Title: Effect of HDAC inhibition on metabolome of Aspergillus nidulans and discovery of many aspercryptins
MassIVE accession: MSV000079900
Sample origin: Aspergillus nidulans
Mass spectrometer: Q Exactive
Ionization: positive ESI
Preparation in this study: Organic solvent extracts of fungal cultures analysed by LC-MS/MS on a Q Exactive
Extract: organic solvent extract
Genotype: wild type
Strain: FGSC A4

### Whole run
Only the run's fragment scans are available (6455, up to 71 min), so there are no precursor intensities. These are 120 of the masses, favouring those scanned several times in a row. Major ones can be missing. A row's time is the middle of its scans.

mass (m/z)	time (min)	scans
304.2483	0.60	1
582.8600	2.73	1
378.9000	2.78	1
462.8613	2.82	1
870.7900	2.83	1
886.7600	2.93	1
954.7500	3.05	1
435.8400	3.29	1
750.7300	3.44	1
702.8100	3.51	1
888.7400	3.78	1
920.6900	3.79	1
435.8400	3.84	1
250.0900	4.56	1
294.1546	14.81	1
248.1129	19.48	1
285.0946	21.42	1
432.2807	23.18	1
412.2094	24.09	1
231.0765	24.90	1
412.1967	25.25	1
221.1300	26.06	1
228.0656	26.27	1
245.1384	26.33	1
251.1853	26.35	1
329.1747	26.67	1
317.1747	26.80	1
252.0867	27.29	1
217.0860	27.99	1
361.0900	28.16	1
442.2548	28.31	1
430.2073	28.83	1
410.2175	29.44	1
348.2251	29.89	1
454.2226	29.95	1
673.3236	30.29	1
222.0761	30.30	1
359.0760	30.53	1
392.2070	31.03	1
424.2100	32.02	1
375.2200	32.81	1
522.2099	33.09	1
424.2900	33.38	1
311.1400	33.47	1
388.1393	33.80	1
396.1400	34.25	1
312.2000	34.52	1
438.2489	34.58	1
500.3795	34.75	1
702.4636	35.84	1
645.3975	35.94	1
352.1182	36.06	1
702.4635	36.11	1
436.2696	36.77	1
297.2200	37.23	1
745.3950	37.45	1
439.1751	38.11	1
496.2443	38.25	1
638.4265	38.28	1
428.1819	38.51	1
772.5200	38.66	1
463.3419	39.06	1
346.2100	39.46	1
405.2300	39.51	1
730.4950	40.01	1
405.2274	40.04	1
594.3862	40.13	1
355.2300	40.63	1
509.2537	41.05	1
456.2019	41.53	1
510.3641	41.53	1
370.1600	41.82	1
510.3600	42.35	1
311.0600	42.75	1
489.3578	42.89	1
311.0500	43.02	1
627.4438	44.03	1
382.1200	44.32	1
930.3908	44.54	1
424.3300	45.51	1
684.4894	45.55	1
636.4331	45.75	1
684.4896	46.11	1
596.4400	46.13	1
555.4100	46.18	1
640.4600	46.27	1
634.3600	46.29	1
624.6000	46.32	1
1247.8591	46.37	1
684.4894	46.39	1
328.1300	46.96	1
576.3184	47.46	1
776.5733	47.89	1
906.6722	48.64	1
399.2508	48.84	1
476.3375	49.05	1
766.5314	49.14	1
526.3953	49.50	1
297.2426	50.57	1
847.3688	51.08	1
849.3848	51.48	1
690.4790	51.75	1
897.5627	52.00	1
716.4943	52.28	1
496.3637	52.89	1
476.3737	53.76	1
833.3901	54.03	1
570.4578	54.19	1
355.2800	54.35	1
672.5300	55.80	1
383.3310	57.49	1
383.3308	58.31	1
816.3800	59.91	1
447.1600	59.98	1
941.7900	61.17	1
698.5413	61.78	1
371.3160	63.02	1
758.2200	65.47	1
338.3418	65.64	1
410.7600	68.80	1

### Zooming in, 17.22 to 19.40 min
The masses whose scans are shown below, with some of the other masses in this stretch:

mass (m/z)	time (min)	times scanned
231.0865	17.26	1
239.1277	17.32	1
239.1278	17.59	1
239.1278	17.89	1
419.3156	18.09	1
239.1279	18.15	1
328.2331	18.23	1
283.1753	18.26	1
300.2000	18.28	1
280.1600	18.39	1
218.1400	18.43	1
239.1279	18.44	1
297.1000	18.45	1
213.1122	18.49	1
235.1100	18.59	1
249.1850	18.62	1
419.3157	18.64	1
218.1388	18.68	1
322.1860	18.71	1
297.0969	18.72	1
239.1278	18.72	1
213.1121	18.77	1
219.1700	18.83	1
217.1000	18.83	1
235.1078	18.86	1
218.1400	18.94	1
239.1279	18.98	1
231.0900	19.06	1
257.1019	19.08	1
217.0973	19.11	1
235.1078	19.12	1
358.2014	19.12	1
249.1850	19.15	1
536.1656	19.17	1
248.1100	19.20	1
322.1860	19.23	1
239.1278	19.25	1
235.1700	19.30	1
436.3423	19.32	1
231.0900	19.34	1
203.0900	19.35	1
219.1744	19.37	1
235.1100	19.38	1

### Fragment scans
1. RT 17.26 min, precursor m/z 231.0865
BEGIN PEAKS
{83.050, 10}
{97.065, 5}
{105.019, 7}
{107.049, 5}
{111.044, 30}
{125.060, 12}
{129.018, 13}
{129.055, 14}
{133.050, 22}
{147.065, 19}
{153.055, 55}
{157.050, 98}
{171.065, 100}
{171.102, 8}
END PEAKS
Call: The ion is C10H15O6+. Confidence 0.99.
Peaks:
171.065 C8H11O4+ (C2H4O2 lost)
157.050 C7H9O4+ (C3H6O2 lost)
153.055 C8H9O3+ (C2H6O3 lost)
147.065 C6H11O4+ (C4H4O2 lost)
133.050 C5H9O4+ (C5H6O2 lost)
129.055 C6H9O3+ (C4H6O3 lost)
129.018 C5H5O4+ (C5H10O2 lost)
125.060 C7H9O2+ (C3H6O4 lost)
111.044 C6H7O2+ (C4H8O4 lost)
107.049 C7H7O+ (C3H8O5 lost)
105.019 C3H5O4+ (C7H10O2 lost)
97.065 C6H9O+ (C4H6O5 lost)
83.050 C5H7O+ (C5H8O5 lost)

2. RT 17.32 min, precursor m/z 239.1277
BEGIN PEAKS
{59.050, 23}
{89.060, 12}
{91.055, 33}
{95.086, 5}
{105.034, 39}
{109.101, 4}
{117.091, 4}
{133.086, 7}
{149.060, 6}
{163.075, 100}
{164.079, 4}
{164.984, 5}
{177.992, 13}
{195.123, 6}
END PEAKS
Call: Likely formula C13H18O4 ([M+H]+, ion C13H19O4+). Confidence 1.00. Class: Benzene and substituted derivatives.
Peaks:
163.075 C10H11O2+ (C3H8O2 lost)
149.060 C9H9O2+ (C4H10O2 lost)
133.086 C6H13O3+ (C7H6O lost)
105.034 C7H5O+ (C6H14O3 lost)
95.086 C7H11+ (C6H8O4 lost)
91.055 C7H7+ (C6H12O4 lost)
89.060 C4H9O2+ (C9H10O2 lost)
59.050 C3H7O+ (C10H12O3 lost)

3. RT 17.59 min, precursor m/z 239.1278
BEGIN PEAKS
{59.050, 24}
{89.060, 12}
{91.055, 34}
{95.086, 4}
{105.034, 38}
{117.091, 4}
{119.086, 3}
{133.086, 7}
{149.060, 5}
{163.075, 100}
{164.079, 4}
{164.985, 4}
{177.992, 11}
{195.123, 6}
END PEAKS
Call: Likely formula C13H18O4 ([M+H]+, ion C13H19O4+). Confidence 1.00. Class: Benzene and substituted derivatives.
Peaks:
163.075 C10H11O2+ (C3H8O2 lost)
149.060 C9H9O2+ (C4H10O2 lost)
133.086 C6H13O3+ (C7H6O lost)
117.091 C6H13O2+ (C7H6O2 lost)
105.034 C7H5O+ (C6H14O3 lost)
91.055 C7H7+ (C6H12O4 lost)
89.060 C4H9O2+ (C9H10O2 lost)
59.050 C3H7O+ (C10H12O3 lost)

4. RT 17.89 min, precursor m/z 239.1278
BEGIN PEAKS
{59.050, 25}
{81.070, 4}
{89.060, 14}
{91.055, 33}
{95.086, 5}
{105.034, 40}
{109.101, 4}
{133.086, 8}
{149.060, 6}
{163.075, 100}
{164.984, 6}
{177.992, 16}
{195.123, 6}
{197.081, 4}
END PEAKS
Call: Likely formula C13H18O4 ([M+H]+, ion C13H19O4+). Confidence 1.00. Class: Benzene and substituted derivatives.
Peaks:
163.075 C10H11O2+ (C3H8O2 lost)
149.060 C9H9O2+ (C4H10O2 lost)
133.086 C6H13O3+ (C7H6O lost)
105.034 C7H5O+ (C6H14O3 lost)
95.086 C7H11+ (C6H8O4 lost)
91.055 C7H7+ (C6H12O4 lost)
89.060 C4H9O2+ (C9H10O2 lost)
59.050 C3H7O+ (C10H12O3 lost)

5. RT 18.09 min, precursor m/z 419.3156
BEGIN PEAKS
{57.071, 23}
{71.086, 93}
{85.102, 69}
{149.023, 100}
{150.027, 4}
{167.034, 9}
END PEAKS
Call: The ion is C26H43O4+. Confidence 1.00. Class: Benzene and substituted derivatives.
Peaks:
167.034 C8H7O4+
149.023 C8H5O3+
85.102 C6H13+
71.086 C5H11+
57.071 C4H9+

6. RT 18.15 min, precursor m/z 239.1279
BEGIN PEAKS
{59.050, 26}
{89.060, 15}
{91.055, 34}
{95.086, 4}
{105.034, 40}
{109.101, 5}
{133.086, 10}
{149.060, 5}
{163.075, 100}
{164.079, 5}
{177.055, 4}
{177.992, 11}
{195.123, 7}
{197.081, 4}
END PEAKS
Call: Likely formula C13H18O4 ([M+H]+, ion C13H19O4+). Confidence 1.00. Class: Benzene and substituted derivatives.
Peaks:
163.075 C10H11O2+ (C3H8O2 lost)
149.060 C9H9O2+ (C4H10O2 lost)
133.086 C6H13O3+ (C7H6O lost)
109.101 C8H13+ (C5H6O4 lost)
105.034 C7H5O+ (C6H14O3 lost)
95.086 C7H11+ (C6H8O4 lost)
91.055 C7H7+ (C6H12O4 lost)
89.060 C4H9O2+ (C9H10O2 lost)
59.050 C3H7O+ (C10H12O3 lost)

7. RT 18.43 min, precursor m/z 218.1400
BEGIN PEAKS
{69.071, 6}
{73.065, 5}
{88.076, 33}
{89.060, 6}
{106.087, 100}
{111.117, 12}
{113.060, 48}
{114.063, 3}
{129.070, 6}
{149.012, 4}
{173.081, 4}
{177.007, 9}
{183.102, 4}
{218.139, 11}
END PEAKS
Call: The ion is C10H20NO4+. Confidence 1.00.
Peaks:
218.139 C10H20NO4+ precursor
183.102 C10H15O3+ (H2O + NH3 lost)
129.070 C10H9+
113.060 C6H9O2+ (C4H11NO2 lost)
111.117 C8H15+ (C2H5NO4 lost)
106.087 C4H12NO2+ (C6H8O2 lost)
89.060 C4H9O2+ (C6H11NO2 lost)
88.076 C4H10NO+ (C6H10O3 lost)
73.065 C4H9O+ (C6H11NO3 lost)
69.071 C5H9+ (C5H11NO4 lost)

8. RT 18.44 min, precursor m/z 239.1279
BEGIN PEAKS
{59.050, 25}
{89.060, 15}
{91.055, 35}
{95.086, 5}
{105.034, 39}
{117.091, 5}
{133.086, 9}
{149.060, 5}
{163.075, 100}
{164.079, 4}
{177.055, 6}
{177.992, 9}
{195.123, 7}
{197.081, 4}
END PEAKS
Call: Likely formula C13H18O4 ([M+H]+, ion C13H19O4+). Confidence 0.99. Class: Benzene and substituted derivatives.
Peaks:
197.081 C10H13O4+ (C3H6 lost)
177.055 C10H9O3+
163.075 C10H11O2+ (C3H8O2 lost)
149.060 C9H9O2+ (C4H10O2 lost)
133.086 C6H13O3+ (C7H6O lost)
117.091 C6H13O2+ (C7H6O2 lost)
105.034 C7H5O+ (C6H14O3 lost)
95.086 C7H11+ (C6H8O4 lost)
91.055 C7H7+ (C6H12O4 lost)
89.060 C4H9O2+ (C9H10O2 lost)
59.050 C3H7O+ (C10H12O3 lost)

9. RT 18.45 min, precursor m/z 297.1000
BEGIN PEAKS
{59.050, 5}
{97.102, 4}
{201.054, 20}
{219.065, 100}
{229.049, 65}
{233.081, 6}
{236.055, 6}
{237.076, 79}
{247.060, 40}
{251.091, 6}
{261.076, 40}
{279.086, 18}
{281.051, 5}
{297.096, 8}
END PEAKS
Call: Tentative formulas, best first: C12H14FN4O4+, score 0.22. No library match.

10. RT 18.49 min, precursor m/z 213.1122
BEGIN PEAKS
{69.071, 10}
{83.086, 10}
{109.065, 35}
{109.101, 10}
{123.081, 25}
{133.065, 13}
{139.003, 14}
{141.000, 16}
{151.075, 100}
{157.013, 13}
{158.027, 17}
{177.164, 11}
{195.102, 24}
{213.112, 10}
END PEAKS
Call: Likely formula C11H16O4 ([M+H]+, ion C11H17O4+). Confidence 0.96.
Peaks:
213.112 C11H17O4+ precursor
195.102 C11H15O3+ (H2O lost)
151.075 C9H11O2+ (C2H6O2 lost)
133.065 C9H9O+
123.081 C8H11O+ (C3H6O3 lost)
109.101 C8H13+ (C3H4O4 lost)
109.065 C7H9O+ (C4H8O3 lost)
83.086 C6H11+ (C5H6O4 lost)
69.071 C5H9+ (C6H8O4 lost)

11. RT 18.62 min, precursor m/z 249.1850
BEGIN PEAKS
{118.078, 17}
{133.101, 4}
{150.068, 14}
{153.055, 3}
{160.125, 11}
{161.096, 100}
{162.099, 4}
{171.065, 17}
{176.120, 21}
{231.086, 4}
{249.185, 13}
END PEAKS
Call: Likely formula C16H24O2 ([M+H]+, ion C16H25O2+). Confidence 0.76.
Peaks:
249.185 C16H25O2+ precursor
176.120 C12H16O+•
161.096 C11H13O+ (C5H12O lost)
160.125 C12H16+•
150.068 C9H10O2+•
133.101 C10H13+ (C6H12O2 lost)
118.078 C9H10+•

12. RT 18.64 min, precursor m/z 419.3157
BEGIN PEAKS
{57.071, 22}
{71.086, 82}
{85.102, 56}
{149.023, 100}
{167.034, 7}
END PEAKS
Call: The ion is C26H43O4+. Confidence 1.00. Class: Benzene and substituted derivatives.
Peaks:
167.034 C8H7O4+
149.023 C8H5O3+
85.102 C6H13+
71.086 C5H11+
57.071 C4H9+

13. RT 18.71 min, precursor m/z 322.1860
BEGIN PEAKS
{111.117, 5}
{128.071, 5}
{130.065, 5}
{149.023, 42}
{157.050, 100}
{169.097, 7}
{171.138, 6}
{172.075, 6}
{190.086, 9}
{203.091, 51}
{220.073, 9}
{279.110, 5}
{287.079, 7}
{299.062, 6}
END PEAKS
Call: Likely formula C14H24O7 ([M+NH4]+, ion C14H28NO7+). Confidence 0.88.
Peaks:
203.091 C9H15O5+ (C5H13NO2 lost)
190.086 C11H12NO2+
172.075 C11H10NO+
171.138 C10H19O2+ (C4H9NO5 lost)
157.050 C7H9O4+
149.023 C8H5O3+
111.117 C8H15+
Candidates for C14H24O7 [M+NH4]+, with the chance of each:
CCCCOC(=O)CC(O)(CC(=O)OCC)C(=O)OCC 0.13
triethyl 2-ethoxypropane-1,2,3-tricarboxylate, CCOC(=O)CC(CC(=O)OCC)(OCC)C(=O)OCC 0.07
diethyl 2-(diethoxymethyl)-3-formylbutanedioate, CCOC(=O)C(C=O)C(C(=O)OCC)C(OCC)OCC 0.05
none of these 0.75

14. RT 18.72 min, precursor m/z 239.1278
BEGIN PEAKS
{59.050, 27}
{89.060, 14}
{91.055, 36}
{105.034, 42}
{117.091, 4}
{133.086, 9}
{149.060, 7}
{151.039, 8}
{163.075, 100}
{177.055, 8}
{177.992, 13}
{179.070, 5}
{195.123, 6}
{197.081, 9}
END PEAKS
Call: Likely formula C13H18O4 ([M+H]+, ion C13H19O4+). Confidence 0.99. Class: Benzene and substituted derivatives.
Peaks:
197.081 C10H13O4+ (C3H6 lost)
179.070 C10H11O3+ (C3H8O lost)
177.055 C10H9O3+
163.075 C10H11O2+ (C3H8O2 lost)
151.039 C8H7O3+ (C5H12O lost)
149.060 C9H9O2+ (C4H10O2 lost)
133.086 C6H13O3+ (C7H6O lost)
117.091 C6H13O2+ (C7H6O2 lost)
105.034 C7H5O+ (C6H14O3 lost)
91.055 C7H7+ (C6H12O4 lost)
89.060 C4H9O2+ (C9H10O2 lost)
59.050 C3H7O+ (C10H12O3 lost)

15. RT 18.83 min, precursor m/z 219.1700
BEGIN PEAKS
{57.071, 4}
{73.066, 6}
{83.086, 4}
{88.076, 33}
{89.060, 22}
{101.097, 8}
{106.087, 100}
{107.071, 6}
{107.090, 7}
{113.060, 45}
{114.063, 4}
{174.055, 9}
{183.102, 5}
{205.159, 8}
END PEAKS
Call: Tentative formulas, best first: C10H23N2O3+, score 0.53. If C10H23N2O3+: assigned product ions: 113.060 C6H9O2+, 107.071 C4H11O3+, 106.087 C4H12NO2+, 101.097 C6H13O+, 89.060 C4H9O2+, 88.076 C4H10NO+, 73.066 C4H9O+. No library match.

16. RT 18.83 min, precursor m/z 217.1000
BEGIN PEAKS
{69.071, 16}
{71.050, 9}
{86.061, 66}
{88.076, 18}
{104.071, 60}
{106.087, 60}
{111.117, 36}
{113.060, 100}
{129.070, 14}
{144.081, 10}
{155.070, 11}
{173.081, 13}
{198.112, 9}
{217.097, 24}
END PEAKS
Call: By mass alone: 129.070 C10H9+, 113.060 C6H9O2+, 111.117 C8H15+, 106.087 C4H12NO2+, 104.071 C4H10NO2+, 88.076 C4H10NO+, 86.061 C4H8NO+, 71.050 C4H7O+, 69.071 C5H9+. Tentative formulas, best first: C9H17N2O2S+, score 0.21. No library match.

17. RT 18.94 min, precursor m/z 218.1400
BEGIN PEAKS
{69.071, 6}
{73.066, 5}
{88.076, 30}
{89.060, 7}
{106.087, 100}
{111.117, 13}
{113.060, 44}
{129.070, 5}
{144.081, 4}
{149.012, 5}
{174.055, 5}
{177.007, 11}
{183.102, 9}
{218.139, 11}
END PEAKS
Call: The ion is C10H20NO4+. Confidence 1.00.
Peaks:
218.139 C10H20NO4+ precursor
183.102 C10H15O3+ (H2O + NH3 lost)
129.070 C10H9+
113.060 C6H9O2+ (C4H11NO2 lost)
111.117 C8H15+ (C2H5NO4 lost)
106.087 C4H12NO2+ (C6H8O2 lost)
89.060 C4H9O2+ (C6H11NO2 lost)
88.076 C4H10NO+ (C6H10O3 lost)
73.066 C4H9O+ (C6H11NO3 lost)
69.071 C5H9+ (C5H11NO4 lost)

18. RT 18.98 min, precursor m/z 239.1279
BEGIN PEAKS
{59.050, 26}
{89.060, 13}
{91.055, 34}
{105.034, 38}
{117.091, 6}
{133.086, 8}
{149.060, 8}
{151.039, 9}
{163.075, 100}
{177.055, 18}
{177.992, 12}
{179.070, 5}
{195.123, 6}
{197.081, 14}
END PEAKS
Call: Likely formula C13H18O4 ([M+H]+, ion C13H19O4+). Confidence 0.97. Class: Benzene and substituted derivatives.
Peaks:
197.081 C10H13O4+ (C3H6 lost)
179.070 C10H11O3+ (C3H8O lost)
177.055 C10H9O3+
163.075 C10H11O2+ (C3H8O2 lost)
151.039 C8H7O3+ (C5H12O lost)
149.060 C9H9O2+ (C4H10O2 lost)
133.086 C6H13O3+ (C7H6O lost)
117.091 C6H13O2+ (C7H6O2 lost)
105.034 C7H5O+ (C6H14O3 lost)
91.055 C7H7+ (C6H12O4 lost)
89.060 C4H9O2+ (C9H10O2 lost)
59.050 C3H7O+ (C10H12O3 lost)

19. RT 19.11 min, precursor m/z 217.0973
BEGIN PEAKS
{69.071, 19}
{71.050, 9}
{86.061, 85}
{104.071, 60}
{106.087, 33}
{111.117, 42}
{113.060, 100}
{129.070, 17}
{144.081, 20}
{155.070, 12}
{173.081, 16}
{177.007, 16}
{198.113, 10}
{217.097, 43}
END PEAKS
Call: Tentative composition C12H13N2O2+. Confidence 0.72.
Peaks:
217.097 C12H13N2O2+ precursor
144.081 C10H10N+ (C2H3NO2 lost)
129.070 C10H9+ (C2H4N2O2 lost)
113.060 C6H9O2+ (C6H4N2 lost)
86.061 C4H8NO+ (C8H5NO lost)
71.050 C4H7O+ (C8H6N2O lost)
69.071 C5H9+ (C7H4N2O2 lost)

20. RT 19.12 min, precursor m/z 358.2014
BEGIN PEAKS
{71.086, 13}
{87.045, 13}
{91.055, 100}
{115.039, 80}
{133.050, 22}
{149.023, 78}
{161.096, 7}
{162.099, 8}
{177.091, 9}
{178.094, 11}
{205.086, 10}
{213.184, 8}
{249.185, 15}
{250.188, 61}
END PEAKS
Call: Likely formula C21H24O4 ([M+NH4]+, ion C21H28NO4+). Confidence 0.86.
Peaks:
249.185 C16H25O2+ (C5H3NO2 lost)
205.086 C12H13O3+ (C9H15NO lost)
177.091 C11H13O2+ (C10H15NO2 lost)
161.096 C11H13O+ (C10H15NO3 lost)
149.023 C8H5O3+
133.050 C5H9O4+
115.039 C5H7O3+
91.055 C7H7+
87.045 C4H7O2+
71.086 C5H11+

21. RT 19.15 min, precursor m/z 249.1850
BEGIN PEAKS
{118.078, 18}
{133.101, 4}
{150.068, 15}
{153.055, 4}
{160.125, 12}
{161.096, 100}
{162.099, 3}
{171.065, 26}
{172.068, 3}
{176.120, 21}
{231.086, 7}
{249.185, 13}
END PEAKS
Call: Likely formula C16H24O2 ([M+H]+, ion C16H25O2+). Confidence 0.75.
Peaks:
249.185 C16H25O2+ precursor
176.120 C12H16O+•
161.096 C11H13O+ (C5H12O lost)
160.125 C12H16+•
150.068 C9H10O2+•
118.078 C9H10+•

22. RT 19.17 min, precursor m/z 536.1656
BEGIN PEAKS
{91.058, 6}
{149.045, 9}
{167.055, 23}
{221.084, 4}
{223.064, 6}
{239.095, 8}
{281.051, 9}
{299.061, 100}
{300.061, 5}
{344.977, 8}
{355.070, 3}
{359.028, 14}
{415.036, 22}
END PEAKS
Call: Likely siloxane background ion. Confidence 0.95.

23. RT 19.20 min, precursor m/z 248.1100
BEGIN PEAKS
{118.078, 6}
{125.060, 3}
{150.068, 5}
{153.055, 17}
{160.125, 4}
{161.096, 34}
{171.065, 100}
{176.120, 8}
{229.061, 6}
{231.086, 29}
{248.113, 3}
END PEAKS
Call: Tentative composition C10H18NO6+. Confidence 0.86.
Peaks:
248.113 C10H18NO6+ precursor
231.086 C10H15O6+ (NH3 lost)
171.065 C8H11O4+ (C2H7NO2 lost)
153.055 C8H9O3+

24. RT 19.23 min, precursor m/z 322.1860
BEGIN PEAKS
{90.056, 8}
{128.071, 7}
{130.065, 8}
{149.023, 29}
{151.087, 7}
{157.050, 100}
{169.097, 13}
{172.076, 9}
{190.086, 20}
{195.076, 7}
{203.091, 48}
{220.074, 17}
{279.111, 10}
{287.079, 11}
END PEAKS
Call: Likely formula C14H24O7 ([M+NH4]+, ion C14H28NO7+). Confidence 0.85.
Peaks:
203.091 C9H15O5+ (C5H13NO2 lost)
190.086 C11H12NO2+
172.076 C11H10NO+
157.050 C7H9O4+
149.023 C8H5O3+
Candidates for C14H24O7 [M+NH4]+, with the chance of each:
CCCCOC(=O)CC(O)(CC(=O)OCC)C(=O)OCC 0.13
triethyl 2-ethoxypropane-1,2,3-tricarboxylate, CCOC(=O)CC(CC(=O)OCC)(OCC)C(=O)OCC 0.07
diethyl 2-(diethoxymethyl)-3-formylbutanedioate, CCOC(=O)C(C=O)C(C(=O)OCC)C(OCC)OCC 0.05
none of these 0.75

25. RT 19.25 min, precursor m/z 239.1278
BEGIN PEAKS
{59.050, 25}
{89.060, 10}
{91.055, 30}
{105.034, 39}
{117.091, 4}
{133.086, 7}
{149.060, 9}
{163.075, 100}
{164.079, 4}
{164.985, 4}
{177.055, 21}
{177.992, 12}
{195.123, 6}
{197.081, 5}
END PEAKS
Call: Likely formula C13H18O4 ([M+H]+, ion C13H19O4+). Confidence 0.98. Class: Benzene and substituted derivatives.
Peaks:
197.081 C10H13O4+ (C3H6 lost)
177.055 C10H9O3+
163.075 C10H11O2+ (C3H8O2 lost)
149.060 C9H9O2+ (C4H10O2 lost)
133.086 C6H13O3+ (C7H6O lost)
117.091 C6H13O2+ (C7H6O2 lost)
105.034 C7H5O+ (C6H14O3 lost)
91.055 C7H7+ (C6H12O4 lost)
89.060 C4H9O2+ (C9H10O2 lost)
59.050 C3H7O+ (C10H12O3 lost)

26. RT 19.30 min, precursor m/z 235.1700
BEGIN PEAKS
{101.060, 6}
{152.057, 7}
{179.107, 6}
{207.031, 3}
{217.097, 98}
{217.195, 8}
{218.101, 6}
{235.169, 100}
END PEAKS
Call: Likely formula C15H22O2 ([M+H]+, ion C15H23O2+).

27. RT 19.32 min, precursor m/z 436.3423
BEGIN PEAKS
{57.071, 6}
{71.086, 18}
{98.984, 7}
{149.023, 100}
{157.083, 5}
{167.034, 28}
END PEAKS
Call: Likely formula C26H42O4 ([M+NH4]+, ion C26H46NO4+). Confidence 0.93. Class: Benzene and substituted derivatives.
Peaks:
167.034 C8H7O4+
149.023 C8H5O3+
71.086 C5H11+
57.071 C4H9+
Candidates for C26H42O4 [M+NH4]+, with the chance of each:
Dinonyl phthalate, CCCCCCCCCOC(=O)c1ccccc1C(=O)OCCCCCCCCC 0.11
Octyl decyl phthalate, CCCCCCCCCCOC(=O)c1ccccc1C(=O)OCCCCCCCC 0.05
1-O-heptyl 2-O-undecyl benzene-1,2-dicarboxylate, CCCCCCCCCCCOC(=O)c1ccccc1C(=O)OCCCCCCC 0.04
bis(2-ethylheptyl) benzene-1,2-dicarboxylate, CCCCCC(CC)COC(=O)c1ccccc1C(=O)OCC(CC)CCCCC 0.03
none of these 0.77

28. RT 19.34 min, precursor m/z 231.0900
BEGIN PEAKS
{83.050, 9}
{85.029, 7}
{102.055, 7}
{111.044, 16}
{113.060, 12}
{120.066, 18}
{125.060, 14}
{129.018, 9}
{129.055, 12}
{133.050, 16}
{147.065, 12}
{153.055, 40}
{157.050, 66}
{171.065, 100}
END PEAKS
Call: By mass alone: 113.060 C6H9O2+, 111.044 C6H7O2+, 102.055 C4H8NO2+, 85.029 C4H5O2+, 83.050 C5H7O+. No formula scored well. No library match.

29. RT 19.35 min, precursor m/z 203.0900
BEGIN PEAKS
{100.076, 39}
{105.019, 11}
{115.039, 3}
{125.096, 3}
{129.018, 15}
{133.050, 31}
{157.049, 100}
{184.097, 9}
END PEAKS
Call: Neutral losses: C2H6O to 157.049. By mass alone: 105.019 C3H5O4+, 100.076 C5H10NO+. No formula scored well. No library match.

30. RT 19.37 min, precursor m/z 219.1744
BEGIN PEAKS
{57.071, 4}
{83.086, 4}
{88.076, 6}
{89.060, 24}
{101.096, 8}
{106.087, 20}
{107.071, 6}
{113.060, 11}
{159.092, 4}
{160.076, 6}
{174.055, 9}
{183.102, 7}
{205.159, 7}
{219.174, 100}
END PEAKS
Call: Tentative composition C15H23O+.

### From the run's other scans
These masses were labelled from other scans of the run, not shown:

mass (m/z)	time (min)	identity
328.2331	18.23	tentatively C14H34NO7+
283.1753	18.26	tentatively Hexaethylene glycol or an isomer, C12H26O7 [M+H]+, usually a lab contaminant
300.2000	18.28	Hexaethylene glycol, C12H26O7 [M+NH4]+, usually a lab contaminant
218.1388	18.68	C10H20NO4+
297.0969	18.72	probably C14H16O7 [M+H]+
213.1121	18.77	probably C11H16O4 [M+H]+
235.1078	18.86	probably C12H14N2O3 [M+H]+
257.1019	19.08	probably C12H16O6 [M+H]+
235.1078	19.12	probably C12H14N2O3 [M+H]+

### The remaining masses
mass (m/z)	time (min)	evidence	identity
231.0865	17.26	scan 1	C10H15O6+
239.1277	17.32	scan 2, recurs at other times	probably C13H18O4 [M+H]+ (perhaps background, or a peak's tail)
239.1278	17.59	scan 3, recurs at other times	probably C13H18O4 [M+H]+ (perhaps background, or a peak's tail)
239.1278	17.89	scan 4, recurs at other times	probably C13H18O4 [M+H]+ (perhaps background, or a peak's tail)
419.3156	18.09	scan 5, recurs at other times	C26H43O4+ (perhaps background, or a peak's tail)
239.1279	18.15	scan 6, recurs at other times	probably C13H18O4 [M+H]+ (perhaps background, or a peak's tail)
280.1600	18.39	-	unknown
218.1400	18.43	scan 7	C10H20NO4+
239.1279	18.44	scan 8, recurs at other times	probably C13H18O4 [M+H]+ (perhaps background, or a peak's tail)
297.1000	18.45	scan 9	unknown
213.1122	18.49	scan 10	probably C11H16O4 [M+H]+
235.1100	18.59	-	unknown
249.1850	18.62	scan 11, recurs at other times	probably C16H24O2 [M+H]+ (perhaps background, or a peak's tail)
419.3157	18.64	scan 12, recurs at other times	C26H43O4+ (perhaps background, or a peak's tail)
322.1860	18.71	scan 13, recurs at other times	probably C14H24O7 [M+NH4]+ (perhaps background, or a peak's tail)
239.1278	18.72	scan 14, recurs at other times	probably C13H18O4 [M+H]+ (perhaps background, or a peak's tail)
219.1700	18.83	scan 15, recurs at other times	unknown (perhaps background, or a peak's tail)
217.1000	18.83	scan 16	unknown
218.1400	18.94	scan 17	C10H20NO4+
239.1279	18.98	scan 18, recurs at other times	probably C13H18O4 [M+H]+ (perhaps background, or a peak's tail)
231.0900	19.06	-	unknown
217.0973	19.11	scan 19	tentatively C12H13N2O2+
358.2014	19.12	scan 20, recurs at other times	probably C21H24O4 [M+NH4]+ (perhaps background, or a peak's tail)
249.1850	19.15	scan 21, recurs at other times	probably C16H24O2 [M+H]+ (perhaps background, or a peak's tail)
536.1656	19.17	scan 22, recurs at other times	probably a siloxane background ion (perhaps background, or a peak's tail)
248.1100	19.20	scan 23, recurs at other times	tentatively C10H18NO6+ (perhaps background, or a peak's tail)
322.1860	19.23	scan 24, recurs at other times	probably C14H24O7 [M+NH4]+ (perhaps background, or a peak's tail)
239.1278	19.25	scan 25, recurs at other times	probably C13H18O4 [M+H]+ (perhaps background, or a peak's tail)
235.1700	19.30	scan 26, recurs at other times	probably C15H22O2 [M+H]+ (perhaps background, or a peak's tail)
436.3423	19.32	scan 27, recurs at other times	probably C26H42O4 [M+NH4]+ (perhaps background, or a peak's tail)
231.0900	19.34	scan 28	unknown
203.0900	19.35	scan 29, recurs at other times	unknown (perhaps background, or a peak's tail)
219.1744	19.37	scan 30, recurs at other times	tentatively C15H23O+ (perhaps background, or a peak's tail)
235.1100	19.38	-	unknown